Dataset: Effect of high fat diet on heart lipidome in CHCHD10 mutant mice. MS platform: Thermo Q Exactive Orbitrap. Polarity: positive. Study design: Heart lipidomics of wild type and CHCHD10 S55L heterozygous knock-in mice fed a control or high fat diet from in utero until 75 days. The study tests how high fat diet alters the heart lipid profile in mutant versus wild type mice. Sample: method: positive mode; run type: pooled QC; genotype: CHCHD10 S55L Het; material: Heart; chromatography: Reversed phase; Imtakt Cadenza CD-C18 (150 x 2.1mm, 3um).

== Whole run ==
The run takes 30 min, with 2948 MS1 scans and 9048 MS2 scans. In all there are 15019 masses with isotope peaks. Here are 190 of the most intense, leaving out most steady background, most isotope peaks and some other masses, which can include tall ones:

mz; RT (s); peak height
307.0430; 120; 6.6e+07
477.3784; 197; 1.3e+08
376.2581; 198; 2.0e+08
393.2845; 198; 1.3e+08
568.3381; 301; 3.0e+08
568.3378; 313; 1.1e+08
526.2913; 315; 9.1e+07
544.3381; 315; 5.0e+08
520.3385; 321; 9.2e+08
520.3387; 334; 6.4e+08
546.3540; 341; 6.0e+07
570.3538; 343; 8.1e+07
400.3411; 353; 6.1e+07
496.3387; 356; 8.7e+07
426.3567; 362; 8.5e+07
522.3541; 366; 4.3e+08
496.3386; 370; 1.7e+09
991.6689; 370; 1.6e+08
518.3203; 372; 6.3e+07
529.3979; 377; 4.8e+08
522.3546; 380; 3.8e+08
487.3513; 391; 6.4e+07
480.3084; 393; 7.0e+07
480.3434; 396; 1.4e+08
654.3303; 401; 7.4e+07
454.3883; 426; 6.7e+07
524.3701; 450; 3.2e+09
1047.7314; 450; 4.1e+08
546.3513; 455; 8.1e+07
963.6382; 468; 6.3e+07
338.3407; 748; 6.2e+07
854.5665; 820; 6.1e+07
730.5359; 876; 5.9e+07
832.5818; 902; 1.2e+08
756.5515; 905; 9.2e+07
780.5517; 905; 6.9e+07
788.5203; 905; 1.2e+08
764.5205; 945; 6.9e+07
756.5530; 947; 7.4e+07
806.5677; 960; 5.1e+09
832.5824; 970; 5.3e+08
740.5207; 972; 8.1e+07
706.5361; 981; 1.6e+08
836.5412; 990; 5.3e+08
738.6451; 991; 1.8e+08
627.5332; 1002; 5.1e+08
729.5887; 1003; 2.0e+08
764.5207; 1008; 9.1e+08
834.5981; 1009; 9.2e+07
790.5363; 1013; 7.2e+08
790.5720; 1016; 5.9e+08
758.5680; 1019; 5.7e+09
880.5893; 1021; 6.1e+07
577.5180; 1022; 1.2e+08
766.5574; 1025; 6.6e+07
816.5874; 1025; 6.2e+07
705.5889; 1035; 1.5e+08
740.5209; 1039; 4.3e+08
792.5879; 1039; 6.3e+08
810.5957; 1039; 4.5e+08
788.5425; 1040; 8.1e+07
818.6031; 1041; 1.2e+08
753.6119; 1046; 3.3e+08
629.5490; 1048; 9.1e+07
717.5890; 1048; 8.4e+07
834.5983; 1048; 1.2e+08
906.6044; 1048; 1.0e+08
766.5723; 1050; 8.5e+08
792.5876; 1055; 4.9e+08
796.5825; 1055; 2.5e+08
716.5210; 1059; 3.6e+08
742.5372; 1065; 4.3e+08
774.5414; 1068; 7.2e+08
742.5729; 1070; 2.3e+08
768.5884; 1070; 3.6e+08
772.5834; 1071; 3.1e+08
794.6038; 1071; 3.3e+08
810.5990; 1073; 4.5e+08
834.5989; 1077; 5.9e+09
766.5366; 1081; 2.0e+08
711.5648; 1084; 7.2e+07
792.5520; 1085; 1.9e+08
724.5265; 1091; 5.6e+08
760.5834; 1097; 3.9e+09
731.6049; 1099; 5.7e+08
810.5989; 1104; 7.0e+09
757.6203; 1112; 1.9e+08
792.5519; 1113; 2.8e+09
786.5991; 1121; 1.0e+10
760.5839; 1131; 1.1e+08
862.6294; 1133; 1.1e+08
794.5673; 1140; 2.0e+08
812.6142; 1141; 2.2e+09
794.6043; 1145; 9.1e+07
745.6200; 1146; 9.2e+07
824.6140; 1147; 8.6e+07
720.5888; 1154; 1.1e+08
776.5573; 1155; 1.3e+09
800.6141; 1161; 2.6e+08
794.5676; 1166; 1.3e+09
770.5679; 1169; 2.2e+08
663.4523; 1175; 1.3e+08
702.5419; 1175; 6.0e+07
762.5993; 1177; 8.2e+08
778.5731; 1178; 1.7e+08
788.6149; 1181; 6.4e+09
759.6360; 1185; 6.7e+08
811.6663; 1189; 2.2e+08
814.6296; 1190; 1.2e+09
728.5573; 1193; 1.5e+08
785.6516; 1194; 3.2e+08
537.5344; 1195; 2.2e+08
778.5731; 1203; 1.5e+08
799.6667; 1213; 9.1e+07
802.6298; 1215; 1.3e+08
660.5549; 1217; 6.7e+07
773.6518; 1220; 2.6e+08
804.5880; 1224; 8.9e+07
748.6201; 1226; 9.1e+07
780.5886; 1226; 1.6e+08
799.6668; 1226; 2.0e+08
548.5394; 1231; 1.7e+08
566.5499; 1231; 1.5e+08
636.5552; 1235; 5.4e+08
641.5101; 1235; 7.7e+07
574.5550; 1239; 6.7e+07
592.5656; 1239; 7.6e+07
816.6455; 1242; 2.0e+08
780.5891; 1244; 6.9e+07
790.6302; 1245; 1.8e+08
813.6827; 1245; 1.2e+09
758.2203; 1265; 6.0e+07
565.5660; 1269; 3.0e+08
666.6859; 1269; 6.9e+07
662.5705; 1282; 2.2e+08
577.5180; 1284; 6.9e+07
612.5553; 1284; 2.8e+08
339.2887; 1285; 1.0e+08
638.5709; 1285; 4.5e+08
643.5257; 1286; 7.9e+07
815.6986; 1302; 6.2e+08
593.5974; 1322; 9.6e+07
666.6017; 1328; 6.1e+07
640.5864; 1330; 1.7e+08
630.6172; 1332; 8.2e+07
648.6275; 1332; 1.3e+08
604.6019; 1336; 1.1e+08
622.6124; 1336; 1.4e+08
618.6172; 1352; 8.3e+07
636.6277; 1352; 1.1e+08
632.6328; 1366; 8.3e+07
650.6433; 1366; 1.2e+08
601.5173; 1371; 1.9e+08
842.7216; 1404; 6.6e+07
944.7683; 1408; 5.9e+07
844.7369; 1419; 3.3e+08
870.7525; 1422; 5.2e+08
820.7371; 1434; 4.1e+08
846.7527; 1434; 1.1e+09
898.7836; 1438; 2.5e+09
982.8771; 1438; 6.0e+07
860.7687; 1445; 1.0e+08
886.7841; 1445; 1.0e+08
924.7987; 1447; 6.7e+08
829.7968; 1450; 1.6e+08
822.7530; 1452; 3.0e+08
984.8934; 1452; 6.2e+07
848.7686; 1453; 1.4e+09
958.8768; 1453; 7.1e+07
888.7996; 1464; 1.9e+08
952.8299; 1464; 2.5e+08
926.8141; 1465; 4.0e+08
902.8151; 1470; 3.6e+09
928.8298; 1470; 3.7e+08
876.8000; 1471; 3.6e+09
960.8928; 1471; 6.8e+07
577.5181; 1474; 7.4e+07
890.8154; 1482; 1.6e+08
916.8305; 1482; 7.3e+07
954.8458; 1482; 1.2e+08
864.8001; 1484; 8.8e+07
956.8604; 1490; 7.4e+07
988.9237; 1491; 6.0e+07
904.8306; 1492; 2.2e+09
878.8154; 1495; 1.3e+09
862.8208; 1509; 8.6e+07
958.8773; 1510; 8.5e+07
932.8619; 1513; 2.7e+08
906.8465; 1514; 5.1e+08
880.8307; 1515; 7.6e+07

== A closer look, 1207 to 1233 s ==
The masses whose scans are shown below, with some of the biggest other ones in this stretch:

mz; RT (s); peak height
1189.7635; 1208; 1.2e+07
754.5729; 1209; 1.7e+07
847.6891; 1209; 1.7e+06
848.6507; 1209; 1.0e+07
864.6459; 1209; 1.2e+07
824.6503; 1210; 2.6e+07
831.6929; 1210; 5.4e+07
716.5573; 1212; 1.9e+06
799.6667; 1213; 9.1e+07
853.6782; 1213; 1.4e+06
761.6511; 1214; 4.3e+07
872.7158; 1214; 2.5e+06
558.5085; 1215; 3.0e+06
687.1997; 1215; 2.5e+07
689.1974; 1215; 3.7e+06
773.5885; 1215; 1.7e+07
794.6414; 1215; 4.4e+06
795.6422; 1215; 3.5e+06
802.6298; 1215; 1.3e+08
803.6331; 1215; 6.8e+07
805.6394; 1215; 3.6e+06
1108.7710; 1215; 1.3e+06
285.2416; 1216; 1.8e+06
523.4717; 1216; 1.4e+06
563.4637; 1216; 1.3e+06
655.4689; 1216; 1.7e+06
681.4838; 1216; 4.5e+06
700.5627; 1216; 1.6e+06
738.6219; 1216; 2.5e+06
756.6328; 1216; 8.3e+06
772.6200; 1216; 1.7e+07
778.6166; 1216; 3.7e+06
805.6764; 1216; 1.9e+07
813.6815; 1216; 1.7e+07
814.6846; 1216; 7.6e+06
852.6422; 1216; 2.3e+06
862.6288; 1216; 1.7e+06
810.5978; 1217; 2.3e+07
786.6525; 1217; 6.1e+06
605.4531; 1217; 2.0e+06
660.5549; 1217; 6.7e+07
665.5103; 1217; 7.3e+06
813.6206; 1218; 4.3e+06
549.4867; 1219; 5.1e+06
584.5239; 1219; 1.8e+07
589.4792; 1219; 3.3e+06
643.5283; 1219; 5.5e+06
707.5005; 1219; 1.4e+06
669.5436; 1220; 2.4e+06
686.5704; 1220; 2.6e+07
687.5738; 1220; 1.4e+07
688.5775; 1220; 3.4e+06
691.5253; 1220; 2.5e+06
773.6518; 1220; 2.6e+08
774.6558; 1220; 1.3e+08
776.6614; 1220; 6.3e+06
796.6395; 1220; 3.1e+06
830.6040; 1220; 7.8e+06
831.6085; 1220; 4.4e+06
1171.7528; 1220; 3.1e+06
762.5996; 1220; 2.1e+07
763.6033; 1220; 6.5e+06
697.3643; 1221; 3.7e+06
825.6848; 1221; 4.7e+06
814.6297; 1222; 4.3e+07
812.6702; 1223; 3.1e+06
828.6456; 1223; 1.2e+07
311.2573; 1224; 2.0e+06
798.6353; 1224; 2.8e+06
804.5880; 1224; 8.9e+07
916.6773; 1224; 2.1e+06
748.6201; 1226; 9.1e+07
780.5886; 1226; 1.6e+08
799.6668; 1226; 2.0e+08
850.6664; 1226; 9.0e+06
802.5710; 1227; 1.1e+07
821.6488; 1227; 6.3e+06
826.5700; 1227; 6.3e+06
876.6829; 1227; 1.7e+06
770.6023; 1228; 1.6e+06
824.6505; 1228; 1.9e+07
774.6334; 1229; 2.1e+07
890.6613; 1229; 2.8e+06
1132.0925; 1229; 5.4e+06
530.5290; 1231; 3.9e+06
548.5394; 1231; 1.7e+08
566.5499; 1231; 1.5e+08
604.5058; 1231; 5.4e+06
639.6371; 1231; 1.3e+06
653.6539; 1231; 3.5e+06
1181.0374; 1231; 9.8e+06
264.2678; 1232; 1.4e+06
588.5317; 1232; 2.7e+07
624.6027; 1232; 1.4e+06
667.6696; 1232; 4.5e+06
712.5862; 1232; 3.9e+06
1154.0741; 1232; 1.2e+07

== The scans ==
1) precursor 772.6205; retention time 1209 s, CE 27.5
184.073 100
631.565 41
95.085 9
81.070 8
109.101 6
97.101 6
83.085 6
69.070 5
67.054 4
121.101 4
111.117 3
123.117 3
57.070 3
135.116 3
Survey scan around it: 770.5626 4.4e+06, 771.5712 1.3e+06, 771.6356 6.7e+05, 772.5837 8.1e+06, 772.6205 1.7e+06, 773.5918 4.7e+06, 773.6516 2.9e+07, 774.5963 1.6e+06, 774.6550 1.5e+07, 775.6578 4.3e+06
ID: Probably PC O-36:2, C44H86NO7P, as [M+H]+. This scan alone may not settle the call. The spectrum may be mixed.
Peak formulas, by exact mass: 631.565 C41H75O4+ | 109.101 C8H13+ | 97.101 C7H13+ | 95.085 C7H11+ | 83.085 C6H11+ | 81.070 C6H9+ | 69.070 C5H9+

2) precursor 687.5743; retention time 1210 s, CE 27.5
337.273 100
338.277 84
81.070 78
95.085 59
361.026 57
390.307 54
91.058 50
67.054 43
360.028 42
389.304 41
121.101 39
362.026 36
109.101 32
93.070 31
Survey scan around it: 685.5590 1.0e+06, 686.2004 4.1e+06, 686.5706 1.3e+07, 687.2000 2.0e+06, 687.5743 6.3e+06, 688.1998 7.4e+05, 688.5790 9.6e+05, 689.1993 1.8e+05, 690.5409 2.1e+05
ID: Tentative composition C43H76NO5+. What was isolated is the M+1 isotope of that ion.

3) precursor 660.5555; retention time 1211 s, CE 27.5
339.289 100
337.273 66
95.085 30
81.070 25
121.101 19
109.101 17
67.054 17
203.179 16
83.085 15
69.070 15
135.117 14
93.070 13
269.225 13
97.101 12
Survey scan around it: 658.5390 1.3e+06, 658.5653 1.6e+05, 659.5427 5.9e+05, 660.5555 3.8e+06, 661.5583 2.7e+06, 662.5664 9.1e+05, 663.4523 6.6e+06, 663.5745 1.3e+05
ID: Lipid: DG 38:5 (C41H70O5, [M+NH4]+).
Peak formulas, by exact mass: 339.289 C21H39O3+ | 337.273 C21H37O3+ | 269.225 C20H29+ | 203.179 C15H23+ | 135.117 C10H15+ | 121.101 C9H13+ | 109.101 C8H13+ | 97.101 C7H13+ | 95.085 C7H11+ | 93.070 C7H9+ | 83.085 C6H11+ | 81.070 C6H9+ | 69.070 C5H9+ | 67.054 C5H7+

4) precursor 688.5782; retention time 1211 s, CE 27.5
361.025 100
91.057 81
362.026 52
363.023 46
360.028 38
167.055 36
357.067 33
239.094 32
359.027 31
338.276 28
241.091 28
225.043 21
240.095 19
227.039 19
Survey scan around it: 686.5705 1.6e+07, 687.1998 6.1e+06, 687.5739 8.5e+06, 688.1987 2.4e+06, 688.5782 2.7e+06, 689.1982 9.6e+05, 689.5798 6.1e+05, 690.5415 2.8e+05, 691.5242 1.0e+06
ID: Unknown. The spectrum may be mixed.

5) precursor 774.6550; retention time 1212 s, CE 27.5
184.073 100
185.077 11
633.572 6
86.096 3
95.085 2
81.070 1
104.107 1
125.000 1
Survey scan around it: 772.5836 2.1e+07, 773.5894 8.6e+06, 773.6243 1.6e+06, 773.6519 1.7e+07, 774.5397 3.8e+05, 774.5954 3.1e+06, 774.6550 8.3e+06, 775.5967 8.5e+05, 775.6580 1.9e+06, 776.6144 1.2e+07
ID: Lipid SM 39:1;O2 (C44H89N2O6P, [M+H]+); chains and positions are not fixed. What was isolated is the M+1 isotope of that ion.

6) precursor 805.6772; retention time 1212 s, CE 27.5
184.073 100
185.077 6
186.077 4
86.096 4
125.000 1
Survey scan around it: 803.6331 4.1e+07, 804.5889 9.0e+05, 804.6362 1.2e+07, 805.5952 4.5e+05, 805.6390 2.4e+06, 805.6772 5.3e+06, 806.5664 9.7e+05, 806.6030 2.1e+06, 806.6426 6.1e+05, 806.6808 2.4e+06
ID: Tentative composition C45H94N2O7P+.

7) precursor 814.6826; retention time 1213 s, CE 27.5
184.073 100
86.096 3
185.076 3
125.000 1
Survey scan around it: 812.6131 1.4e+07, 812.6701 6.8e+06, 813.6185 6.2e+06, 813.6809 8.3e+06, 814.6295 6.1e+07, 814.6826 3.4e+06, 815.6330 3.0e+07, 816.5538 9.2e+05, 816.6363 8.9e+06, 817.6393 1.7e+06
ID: Probably SM 42:2;O2, C47H93N2O6P, as [M+H]+. What was isolated is the M+1 isotope of that ion. The spectrum may be mixed.

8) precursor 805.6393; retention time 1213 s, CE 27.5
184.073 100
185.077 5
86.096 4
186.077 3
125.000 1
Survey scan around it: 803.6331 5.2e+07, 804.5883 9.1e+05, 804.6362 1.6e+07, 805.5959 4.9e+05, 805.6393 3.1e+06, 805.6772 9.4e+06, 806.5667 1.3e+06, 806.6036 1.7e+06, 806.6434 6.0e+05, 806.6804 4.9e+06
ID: Tentative composition C44H90N2O8P+. This ion alone may not settle the call. The spectrum may be mixed.

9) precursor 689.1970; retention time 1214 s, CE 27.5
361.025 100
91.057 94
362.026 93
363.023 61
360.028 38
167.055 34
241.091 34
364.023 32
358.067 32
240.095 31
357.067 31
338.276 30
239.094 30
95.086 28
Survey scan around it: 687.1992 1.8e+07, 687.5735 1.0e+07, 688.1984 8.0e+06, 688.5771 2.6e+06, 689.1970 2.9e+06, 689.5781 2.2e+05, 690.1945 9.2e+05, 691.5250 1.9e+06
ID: Fragments with one fitting formula: 95.086 C7H11+.

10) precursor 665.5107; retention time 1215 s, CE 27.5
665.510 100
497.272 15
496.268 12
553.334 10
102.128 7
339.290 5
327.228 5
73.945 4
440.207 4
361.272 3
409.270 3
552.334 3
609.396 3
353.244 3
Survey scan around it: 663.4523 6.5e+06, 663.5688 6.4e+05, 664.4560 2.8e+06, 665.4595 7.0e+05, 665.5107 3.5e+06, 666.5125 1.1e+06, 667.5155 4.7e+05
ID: Elutes with scan 3, and together they fit one molecule, C41H70O5, as [M+NH4]+ there and [M+Na]+ here. So this ion is probably C41H70NaO5+.

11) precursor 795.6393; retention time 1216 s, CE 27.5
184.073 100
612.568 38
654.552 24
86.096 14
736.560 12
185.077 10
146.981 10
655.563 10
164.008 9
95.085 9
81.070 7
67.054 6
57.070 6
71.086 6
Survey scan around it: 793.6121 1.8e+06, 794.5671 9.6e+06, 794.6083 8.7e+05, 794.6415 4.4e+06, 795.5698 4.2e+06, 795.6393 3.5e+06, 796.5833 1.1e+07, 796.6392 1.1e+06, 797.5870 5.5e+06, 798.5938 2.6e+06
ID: Fragments with one fitting formula: 95.085 C7H11+, 86.096 C5H12N+, 81.070 C6H9+, 71.086 C5H11+, 67.054 C5H7+, 57.070 C4H9+. The spectrum may be mixed.

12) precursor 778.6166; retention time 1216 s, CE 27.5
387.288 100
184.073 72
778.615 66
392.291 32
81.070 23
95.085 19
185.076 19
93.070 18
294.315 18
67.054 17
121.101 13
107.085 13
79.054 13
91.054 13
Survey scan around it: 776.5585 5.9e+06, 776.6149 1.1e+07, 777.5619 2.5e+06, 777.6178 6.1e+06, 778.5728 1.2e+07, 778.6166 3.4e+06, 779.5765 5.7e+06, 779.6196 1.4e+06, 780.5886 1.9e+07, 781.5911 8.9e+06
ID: Fragments with one fitting formula: 121.101 C9H13+, 107.085 C8H11+, 95.085 C7H11+, 93.070 C7H9+, 91.054 C7H7+, 81.070 C6H9+, 79.054 C6H7+, 67.054 C5H7+. The spectrum may be mixed.

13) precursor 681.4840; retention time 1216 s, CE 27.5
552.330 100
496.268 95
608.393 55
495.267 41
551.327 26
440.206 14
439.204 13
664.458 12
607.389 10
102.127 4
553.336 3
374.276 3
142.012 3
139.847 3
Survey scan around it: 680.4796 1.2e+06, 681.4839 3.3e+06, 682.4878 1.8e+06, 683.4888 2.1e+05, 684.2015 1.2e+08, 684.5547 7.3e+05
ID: Appears at about the same time as scan 3, and the two masses fit one molecule, C41H70O5, as [M+NH4]+ there and [M+K]+ here. The ion is then C41H70KO5+.

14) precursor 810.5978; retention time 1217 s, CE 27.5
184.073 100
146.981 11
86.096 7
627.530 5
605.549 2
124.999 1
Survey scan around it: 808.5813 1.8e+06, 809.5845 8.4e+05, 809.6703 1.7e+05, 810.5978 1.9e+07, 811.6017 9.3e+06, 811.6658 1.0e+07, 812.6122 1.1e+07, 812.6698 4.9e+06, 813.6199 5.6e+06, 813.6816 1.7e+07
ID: Tentative composition C44H86NNaO8P+. This ion alone may not settle the call.
Peak formulas, by exact mass: 627.530 C39H72NaO4+ | 146.981 C2H5NaO4P+ | 86.096 C5H12N+

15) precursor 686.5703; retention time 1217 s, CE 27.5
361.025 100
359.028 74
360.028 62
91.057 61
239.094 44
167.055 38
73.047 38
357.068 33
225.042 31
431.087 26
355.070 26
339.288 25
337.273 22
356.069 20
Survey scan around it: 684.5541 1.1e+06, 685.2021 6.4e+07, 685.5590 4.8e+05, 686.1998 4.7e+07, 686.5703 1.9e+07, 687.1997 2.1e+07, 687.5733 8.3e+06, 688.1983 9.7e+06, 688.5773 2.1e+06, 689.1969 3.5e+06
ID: Tentative composition C43H76NO5+. The spectrum may be mixed.

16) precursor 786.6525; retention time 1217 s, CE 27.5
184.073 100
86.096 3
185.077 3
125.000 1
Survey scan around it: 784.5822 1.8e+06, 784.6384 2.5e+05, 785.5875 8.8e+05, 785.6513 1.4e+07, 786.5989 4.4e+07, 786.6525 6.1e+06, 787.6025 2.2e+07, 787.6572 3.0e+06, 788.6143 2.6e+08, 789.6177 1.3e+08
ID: Probably SM 40:2;O2, C45H89N2O6P, as [M+H]+. What was isolated is the M+1 isotope of that ion. The spectrum may be mixed.

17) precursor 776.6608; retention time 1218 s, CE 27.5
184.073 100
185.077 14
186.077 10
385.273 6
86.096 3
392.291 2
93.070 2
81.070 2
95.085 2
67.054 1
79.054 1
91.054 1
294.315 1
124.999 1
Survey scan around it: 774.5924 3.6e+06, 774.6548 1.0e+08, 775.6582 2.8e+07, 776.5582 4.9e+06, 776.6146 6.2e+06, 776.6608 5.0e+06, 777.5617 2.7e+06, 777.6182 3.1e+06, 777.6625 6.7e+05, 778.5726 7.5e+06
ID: A weak lead: SM 38:1;O2, C43H87N2O6P, [M+NH4]+. This ion alone may not settle the call. The spectrum may be mixed.
Peak formulas, by exact mass: 385.273 C25H37O3+

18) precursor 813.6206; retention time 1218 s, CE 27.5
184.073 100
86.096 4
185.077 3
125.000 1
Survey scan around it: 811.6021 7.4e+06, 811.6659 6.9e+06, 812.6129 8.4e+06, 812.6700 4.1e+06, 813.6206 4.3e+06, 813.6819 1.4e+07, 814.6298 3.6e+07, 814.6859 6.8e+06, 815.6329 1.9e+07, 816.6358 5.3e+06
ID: Lipid PC 38:3 (C46H86NO8P, [M+H]+); chains and positions are not fixed. What was isolated is the M+1 isotope of that ion. The spectrum may be mixed.

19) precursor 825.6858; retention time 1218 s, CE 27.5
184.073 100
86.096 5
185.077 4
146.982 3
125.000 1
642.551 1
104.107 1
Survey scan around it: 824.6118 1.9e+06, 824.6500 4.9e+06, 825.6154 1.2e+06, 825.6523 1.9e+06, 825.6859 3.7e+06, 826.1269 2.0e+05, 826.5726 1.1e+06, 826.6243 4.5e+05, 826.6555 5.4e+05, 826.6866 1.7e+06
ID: A weak lead: SM 43:3;O2, C48H93N2O6P, [M+H]+.
Peak formulas, by exact mass: 86.096 C5H12N+

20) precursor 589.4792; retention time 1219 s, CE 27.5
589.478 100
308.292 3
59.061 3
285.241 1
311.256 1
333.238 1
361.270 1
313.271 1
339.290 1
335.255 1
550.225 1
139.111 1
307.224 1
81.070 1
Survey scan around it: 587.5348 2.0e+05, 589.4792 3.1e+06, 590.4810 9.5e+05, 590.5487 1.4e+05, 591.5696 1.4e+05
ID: Ion formula C35H66NaO5+; adduct and structure open.

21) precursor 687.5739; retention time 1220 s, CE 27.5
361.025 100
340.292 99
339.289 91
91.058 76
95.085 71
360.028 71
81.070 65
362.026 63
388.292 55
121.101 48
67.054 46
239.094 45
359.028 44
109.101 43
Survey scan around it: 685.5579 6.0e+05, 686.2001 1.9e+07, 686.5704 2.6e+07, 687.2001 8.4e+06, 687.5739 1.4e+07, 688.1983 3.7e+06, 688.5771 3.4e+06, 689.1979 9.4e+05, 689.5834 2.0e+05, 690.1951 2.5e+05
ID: Ion formula C43H76NO5+; adduct and structure open. What was isolated is the M+1 isotope of that ion.

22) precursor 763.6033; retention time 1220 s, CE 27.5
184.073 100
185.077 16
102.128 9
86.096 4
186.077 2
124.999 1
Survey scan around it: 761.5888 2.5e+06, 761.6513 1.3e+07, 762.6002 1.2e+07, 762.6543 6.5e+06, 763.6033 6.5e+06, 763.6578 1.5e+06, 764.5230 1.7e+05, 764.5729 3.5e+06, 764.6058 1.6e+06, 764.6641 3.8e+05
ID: Lipid PC 34:0 (C42H84NO8P, [M+H]+); chains and positions are not fixed. What was isolated is the M+1 isotope of that ion.

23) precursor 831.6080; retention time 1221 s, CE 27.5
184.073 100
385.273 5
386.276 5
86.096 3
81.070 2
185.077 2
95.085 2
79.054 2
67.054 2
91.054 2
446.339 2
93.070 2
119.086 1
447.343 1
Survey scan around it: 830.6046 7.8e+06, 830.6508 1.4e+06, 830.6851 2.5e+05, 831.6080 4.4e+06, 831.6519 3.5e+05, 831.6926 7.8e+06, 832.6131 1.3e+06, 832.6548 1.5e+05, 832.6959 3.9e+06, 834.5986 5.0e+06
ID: Ion formula C49H85NO7P+; adduct and structure open. What was isolated is the M+1 isotope of that ion. The spectrum may be mixed.

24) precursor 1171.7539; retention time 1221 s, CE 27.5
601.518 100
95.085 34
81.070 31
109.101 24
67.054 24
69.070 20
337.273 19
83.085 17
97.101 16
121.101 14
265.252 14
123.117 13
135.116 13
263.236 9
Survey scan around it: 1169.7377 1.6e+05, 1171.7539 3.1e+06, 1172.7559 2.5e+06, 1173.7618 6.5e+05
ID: Tentative composition C63H113O15P2+. This ion alone may not settle the call.
Peak formulas, by exact mass: 337.273 C21H37O3+ | 265.252 C18H33O+ | 263.236 C18H31O+ | 135.116 C10H15+ | 123.117 C9H15+ | 121.101 C9H13+ | 109.101 C8H13+ | 97.101 C7H13+ | 95.085 C7H11+ | 83.085 C6H11+ | 81.070 C6H9+ | 69.070 C5H9+ | 67.054 C5H7+

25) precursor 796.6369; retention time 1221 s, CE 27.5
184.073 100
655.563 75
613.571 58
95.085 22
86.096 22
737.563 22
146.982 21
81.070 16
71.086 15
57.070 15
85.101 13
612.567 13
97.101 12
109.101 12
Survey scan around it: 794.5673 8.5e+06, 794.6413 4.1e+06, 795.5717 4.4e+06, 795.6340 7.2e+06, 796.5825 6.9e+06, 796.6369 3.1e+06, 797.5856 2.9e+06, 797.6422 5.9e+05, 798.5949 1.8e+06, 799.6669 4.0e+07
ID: Fragments with one fitting formula: 109.101 C8H13+, 97.101 C7H13+, 95.085 C7H11+, 86.096 C5H12N+, 85.101 C6H13+, 81.070 C6H9+, 71.086 C5H11+, 57.070 C4H9+. The spectrum may be mixed.

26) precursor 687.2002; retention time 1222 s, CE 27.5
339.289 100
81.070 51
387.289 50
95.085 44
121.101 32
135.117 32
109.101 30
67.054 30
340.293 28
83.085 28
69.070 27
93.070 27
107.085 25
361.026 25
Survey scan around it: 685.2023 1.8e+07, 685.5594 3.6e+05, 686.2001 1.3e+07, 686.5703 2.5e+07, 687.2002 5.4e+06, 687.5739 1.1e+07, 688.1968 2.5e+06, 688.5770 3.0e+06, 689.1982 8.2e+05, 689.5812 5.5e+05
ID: Fragments with one fitting formula: 135.117 C10H15+, 121.101 C9H13+, 109.101 C8H13+, 107.085 C8H11+, 95.085 C7H11+, 93.070 C7H9+, 83.085 C6H11+, 81.070 C6H9+, 69.070 C5H9+, 67.054 C5H7+. The spectrum may be mixed.

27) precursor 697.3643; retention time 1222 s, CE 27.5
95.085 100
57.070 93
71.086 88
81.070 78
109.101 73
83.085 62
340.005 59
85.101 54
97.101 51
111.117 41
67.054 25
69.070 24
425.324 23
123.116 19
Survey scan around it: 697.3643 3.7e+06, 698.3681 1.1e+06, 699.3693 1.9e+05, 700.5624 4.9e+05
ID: Fragments with one fitting formula: 123.116 C9H15+, 111.117 C8H15+, 109.101 C8H13+, 97.101 C7H13+, 95.085 C7H11+, 85.101 C6H13+, 83.085 C6H11+, 81.070 C6H9+, 71.086 C5H11+, 69.070 C5H9+, 67.054 C5H7+, 57.070 C4H9+.

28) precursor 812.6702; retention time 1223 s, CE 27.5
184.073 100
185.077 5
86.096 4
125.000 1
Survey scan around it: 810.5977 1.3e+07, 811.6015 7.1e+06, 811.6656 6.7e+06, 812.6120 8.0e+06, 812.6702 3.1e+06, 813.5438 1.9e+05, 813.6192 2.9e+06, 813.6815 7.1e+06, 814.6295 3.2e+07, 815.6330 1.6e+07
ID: Lipid SM 42:3;O2 (C47H91N2O6P, [M+H]+); chains and positions are not fixed. What was isolated is the M+1 isotope of that ion. The spectrum may be mixed.

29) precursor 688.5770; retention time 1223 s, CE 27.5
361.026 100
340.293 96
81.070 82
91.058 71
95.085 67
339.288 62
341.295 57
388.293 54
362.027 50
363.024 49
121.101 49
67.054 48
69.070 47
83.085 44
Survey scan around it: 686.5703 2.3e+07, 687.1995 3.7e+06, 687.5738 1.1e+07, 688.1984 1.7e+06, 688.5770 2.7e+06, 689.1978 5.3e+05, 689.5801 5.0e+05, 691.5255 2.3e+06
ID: Tentative composition C43H76NO5+. What was isolated is the M+2 isotope of that ion.

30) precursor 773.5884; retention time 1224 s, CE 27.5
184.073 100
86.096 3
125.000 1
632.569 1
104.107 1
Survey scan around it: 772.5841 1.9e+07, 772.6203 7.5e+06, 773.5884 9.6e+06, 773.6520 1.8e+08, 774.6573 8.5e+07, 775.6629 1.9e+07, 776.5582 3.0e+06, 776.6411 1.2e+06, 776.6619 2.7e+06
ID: Tentative composition C43H83NO8P+. The spectrum may be mixed.

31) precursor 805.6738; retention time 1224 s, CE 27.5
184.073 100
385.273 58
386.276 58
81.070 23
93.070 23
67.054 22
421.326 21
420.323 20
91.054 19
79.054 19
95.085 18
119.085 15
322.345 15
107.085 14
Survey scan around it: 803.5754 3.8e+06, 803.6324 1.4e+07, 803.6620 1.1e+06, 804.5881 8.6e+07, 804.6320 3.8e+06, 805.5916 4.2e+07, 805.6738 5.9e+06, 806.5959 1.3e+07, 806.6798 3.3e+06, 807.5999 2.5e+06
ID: Tentative composition C45H94N2O7P+. This scan alone may not settle the call. The spectrum may be mixed.
Peak formulas, by exact mass: 420.323 C22H47NO4P+ | 385.273 C25H37O3+ | 322.345 C22H44N+ | 119.085 C9H11+ | 107.085 C8H11+ | 95.085 C7H11+ | 93.070 C7H9+ | 91.054 C7H7+ | 81.070 C6H9+ | 79.054 C6H7+ | 67.054 C5H7+

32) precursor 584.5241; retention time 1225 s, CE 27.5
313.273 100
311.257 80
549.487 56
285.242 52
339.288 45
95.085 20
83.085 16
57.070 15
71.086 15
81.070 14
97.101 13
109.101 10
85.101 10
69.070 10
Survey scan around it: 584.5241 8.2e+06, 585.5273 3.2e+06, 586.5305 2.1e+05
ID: Elutes with scan 20, and the two masses fit one molecule, C35H66O5, as [M+Na]+ there and [M+NH4]+ here. Lipid: DG 32:1 (C35H66O5, [M+NH4]+). Sum composition; the individual chains are not resolved.
Peak formulas, by exact mass: 549.487 C35H65O4+ | 339.288 C21H39O3+ | 313.273 C19H37O3+ | 311.257 C19H35O3+ | 285.242 C17H33O3+ | 109.101 C8H13+ | 97.101 C7H13+ | 95.085 C7H11+ | 85.101 C6H13+ | 83.085 C6H11+ | 81.070 C6H9+ | 71.086 C5H11+ | 69.070 C5H9+ | 57.070 C4H9+

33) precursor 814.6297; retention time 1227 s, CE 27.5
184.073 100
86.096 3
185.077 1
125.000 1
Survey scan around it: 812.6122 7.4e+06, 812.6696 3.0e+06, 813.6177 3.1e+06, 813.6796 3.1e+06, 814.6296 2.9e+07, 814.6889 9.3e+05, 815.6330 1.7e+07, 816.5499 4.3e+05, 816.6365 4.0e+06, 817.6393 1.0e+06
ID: Ion C46H89NO8P+, likely [M+H]+ of C46H88NO8P; structure open.

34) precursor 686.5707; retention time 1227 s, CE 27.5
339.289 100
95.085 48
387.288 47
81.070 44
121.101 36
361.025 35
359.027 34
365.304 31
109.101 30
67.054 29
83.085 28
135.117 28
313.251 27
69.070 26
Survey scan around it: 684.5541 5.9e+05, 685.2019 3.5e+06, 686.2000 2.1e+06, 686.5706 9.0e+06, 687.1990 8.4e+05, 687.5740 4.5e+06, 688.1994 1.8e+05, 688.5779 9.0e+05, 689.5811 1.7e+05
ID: Ion formula C43H76NO5+; adduct and structure open. Likely class: Glycerolipids.
Peak formulas, by exact mass: 387.288 C25H39O3+ | 365.304 C23H41O3+ | 339.289 C21H39O3+ | 135.117 C10H15+ | 121.101 C9H13+ | 109.101 C8H13+ | 95.085 C7H11+ | 83.085 C6H11+ | 81.070 C6H9+ | 69.070 C5H9+ | 67.054 C5H7+

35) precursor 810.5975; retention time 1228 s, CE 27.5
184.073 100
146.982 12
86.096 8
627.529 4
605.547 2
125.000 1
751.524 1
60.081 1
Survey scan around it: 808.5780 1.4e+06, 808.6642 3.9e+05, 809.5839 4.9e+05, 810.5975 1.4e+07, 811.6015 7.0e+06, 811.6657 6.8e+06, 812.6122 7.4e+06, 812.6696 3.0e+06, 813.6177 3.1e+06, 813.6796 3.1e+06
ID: Ion C46H85NO8P+, likely [M+H]+ of C46H84NO8P; structure open.
Peak formulas, by exact mass: 86.096 C5H12N+

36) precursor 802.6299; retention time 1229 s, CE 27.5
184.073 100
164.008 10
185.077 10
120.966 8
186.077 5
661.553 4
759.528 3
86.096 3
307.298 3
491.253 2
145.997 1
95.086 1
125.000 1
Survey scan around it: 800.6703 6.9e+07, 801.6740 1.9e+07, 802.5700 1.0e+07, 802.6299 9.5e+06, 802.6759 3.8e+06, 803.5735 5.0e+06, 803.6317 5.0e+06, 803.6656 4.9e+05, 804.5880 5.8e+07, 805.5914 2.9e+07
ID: Ion C45H89NO8P+, likely [M+H]+ of C45H88NO8P; structure open.
Peak formulas, by exact mass: 661.553 C38H78O6P+

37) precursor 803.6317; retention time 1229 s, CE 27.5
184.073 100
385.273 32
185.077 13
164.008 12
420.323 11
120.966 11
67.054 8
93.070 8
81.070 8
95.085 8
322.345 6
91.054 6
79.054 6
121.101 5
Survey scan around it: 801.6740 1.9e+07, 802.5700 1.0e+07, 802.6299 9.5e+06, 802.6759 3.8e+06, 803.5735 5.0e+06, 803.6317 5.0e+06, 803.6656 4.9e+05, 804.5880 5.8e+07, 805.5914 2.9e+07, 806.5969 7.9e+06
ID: Lipid PC 37:1 (C45H88NO8P, [M+H]+); chains and positions are not fixed. What was isolated is the M+1 isotope of that ion. The spectrum may be mixed.

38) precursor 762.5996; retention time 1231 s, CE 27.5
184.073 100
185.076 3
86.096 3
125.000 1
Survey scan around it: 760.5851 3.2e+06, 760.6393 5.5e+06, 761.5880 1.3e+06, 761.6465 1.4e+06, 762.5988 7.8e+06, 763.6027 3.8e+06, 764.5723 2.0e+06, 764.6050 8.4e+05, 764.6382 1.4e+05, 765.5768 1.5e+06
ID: Ion C42H85NO8P+, likely [M+H]+ of C42H84NO8P; structure open.

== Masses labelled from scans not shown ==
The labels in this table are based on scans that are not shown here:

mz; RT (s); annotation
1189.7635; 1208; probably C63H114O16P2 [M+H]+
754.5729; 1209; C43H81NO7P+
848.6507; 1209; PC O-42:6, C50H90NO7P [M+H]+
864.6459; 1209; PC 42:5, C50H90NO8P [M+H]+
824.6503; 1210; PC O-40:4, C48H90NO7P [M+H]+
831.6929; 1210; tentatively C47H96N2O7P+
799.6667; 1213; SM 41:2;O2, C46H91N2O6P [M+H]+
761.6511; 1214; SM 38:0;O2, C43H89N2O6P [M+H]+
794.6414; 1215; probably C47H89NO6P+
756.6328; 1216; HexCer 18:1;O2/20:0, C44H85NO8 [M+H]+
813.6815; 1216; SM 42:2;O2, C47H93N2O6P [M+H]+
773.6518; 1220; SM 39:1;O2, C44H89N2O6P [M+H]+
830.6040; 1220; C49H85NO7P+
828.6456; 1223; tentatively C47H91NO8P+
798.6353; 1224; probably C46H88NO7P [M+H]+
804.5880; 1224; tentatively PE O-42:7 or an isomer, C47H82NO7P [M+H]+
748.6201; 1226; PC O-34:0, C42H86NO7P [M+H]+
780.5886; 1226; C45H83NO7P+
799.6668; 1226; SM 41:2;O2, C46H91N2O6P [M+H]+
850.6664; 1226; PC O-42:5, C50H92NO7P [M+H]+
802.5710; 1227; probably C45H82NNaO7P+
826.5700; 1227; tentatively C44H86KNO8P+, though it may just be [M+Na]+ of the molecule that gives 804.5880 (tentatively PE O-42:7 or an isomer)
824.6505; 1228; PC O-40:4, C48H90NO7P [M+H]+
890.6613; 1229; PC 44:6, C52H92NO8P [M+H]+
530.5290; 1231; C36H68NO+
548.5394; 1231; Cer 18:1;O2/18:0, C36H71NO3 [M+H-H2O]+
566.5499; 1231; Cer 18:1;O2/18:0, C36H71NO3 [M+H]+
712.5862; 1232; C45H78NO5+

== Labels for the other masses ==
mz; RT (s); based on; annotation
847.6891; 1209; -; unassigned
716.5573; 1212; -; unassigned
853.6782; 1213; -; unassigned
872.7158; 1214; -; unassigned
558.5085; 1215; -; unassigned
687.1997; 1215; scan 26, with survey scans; probably an isotope peak of 684.2016
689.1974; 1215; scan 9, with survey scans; probably an isotope peak of 688.1982
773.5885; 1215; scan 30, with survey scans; probably an isotope peak of 772.5837
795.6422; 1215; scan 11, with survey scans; probably an isotope peak of 794.6414
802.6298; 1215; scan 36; probably C45H88NO8P [M+H]+
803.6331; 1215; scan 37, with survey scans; probably an isotope peak of 802.6298
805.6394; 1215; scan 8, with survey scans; probably an isotope peak of 802.6298, and not the ion that its scan alone suggests
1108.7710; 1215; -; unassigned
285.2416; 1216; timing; probably an in-source fragment of the molecule that gives 584.5239 (DG 32:1)
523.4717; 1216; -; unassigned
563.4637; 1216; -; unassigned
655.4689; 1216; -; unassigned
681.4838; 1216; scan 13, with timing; probably [M+K]+ of the molecule that gives 660.5549 (DG 38:5)
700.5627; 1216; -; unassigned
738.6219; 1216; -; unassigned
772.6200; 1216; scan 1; likely PC O-36:2, C44H86NO7P [M+H]+ (the spectrum may be mixed)
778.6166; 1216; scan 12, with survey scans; probably an isotope peak of 776.6146
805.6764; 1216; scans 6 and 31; tentatively C45H94N2O7P+
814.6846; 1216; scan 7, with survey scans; probably an isotope peak of 813.6815
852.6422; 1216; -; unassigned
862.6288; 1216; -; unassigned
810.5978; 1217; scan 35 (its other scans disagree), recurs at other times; probably C46H84NO8P [M+H]+ (perhaps background, or a peak's tail)
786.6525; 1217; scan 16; perhaps an isotope peak of C45H90N2O6P+
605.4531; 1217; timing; probably [M+K]+ of the molecule that gives 584.5239 (DG 32:1)
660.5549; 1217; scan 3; DG 38:5, C41H70O5 [M+NH4]+
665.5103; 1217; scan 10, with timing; probably [M+Na]+ of the molecule that gives 660.5549 (DG 38:5)
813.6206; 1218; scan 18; perhaps an isotope peak of C46H87NO8P+
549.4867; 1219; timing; probably [M+H-H2O]+ of the molecule that gives 584.5239 (DG 32:1)
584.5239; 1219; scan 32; DG 32:1, C35H66O5 [M+NH4]+
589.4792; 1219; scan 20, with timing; probably [M+Na]+ of the molecule that gives 584.5239 (DG 32:1)
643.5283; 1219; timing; probably [M+H]+ of the molecule that gives 660.5549 (DG 38:5)
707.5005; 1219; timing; probably [M+K]+ of the molecule that gives 686.5704 (tentatively C43H72O5)
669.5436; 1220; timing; probably [M+H]+ of the molecule that gives 686.5704 (tentatively C43H72O5)
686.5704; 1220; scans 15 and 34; tentatively C43H76NO5+ (the spectrum may be mixed), which with 669.5436, 691.5253 and 707.5005 fits [M+NH4]+ of C43H72O5
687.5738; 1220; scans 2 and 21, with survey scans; probably an isotope peak of 686.5704
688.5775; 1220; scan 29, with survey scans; probably an isotope peak of 686.5704
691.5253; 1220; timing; probably [M+Na]+ of the molecule that gives 686.5704 (tentatively C43H72O5)
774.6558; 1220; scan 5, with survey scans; probably an isotope peak of 773.6518
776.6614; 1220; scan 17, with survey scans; probably an isotope peak of 773.6518, and not the ion that its scan alone suggests
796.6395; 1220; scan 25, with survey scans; probably an isotope peak of 794.6414
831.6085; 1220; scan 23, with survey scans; probably an isotope peak of 830.6040
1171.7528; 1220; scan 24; tentatively C63H113O15P2+
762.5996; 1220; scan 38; probably C42H84NO8P [M+H]+
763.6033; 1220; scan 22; perhaps an isotope peak of C42H85NO8P+
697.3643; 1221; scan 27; unassigned
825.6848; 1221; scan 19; tentatively SM 43:3;O2, C48H93N2O6P [M+H]+
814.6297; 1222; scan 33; probably C46H88NO8P [M+H]+
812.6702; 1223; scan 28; perhaps an isotope peak of C47H92N2O6P+
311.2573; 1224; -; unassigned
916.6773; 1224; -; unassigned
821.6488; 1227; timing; probably [M+Na]+ of the molecule that gives 799.6668 (SM 41:2;O2)
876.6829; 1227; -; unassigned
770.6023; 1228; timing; probably [M+Na]+ of the molecule that gives 748.6201 (PC O-34:0)
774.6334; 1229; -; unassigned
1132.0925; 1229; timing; probably [2M+H]+ of the molecule that gives 566.5499 (Cer 18:1;O2/18:0)
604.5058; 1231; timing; probably [M+K]+ of the molecule that gives 566.5499 (Cer 18:1;O2/18:0)
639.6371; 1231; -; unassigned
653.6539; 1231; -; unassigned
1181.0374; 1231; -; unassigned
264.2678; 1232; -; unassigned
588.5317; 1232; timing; probably [M+Na]+ of the molecule that gives 566.5499 (Cer 18:1;O2/18:0)
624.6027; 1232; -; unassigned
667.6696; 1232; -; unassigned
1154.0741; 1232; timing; probably [2M+Na]+ of the molecule that gives 566.5499 (Cer 18:1;O2/18:0)

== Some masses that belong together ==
- At 1217 s, 4 masses probably come from one molecule, DG 38:5 (C41H70O5): 660.5549 [M+NH4]+, 643.5283 [M+H]+, 665.5103 [M+Na]+ and 681.4838 [M+K]+.
- At 1219 s, 5 masses probably come from one molecule, DG 32:1 (C35H66O5): 584.5239 [M+NH4]+, 589.4792 [M+Na]+, 605.4531 [M+K]+, 549.4867 [M+H-H2O]+ and 285.2416 fragment.
- At 1220 s, 4 masses probably come from one molecule, C43H72O5: 686.5704 [M+NH4]+, 669.5436 [M+H]+, 691.5253 [M+Na]+ and 707.5005 [M+K]+.
- At 1226 s, 2 masses probably come from one molecule, SM 41:2;O2 (C46H91N2O6P): 799.6668 [M+H]+ and 821.6488 [M+Na]+.
- At 1226 s, 2 masses probably come from one molecule, PC O-34:0 (C42H86NO7P): 748.6201 [M+H]+ and 770.6023 [M+Na]+.
- At 1231 s, 5 masses probably come from one molecule, Cer 18:1;O2/18:0 (C36H71NO3): 566.5499 [M+H]+, 588.5317 [M+Na]+, 604.5058 [M+K]+, 1132.0925 [2M+H]+ and 1154.0741 [2M+Na]+.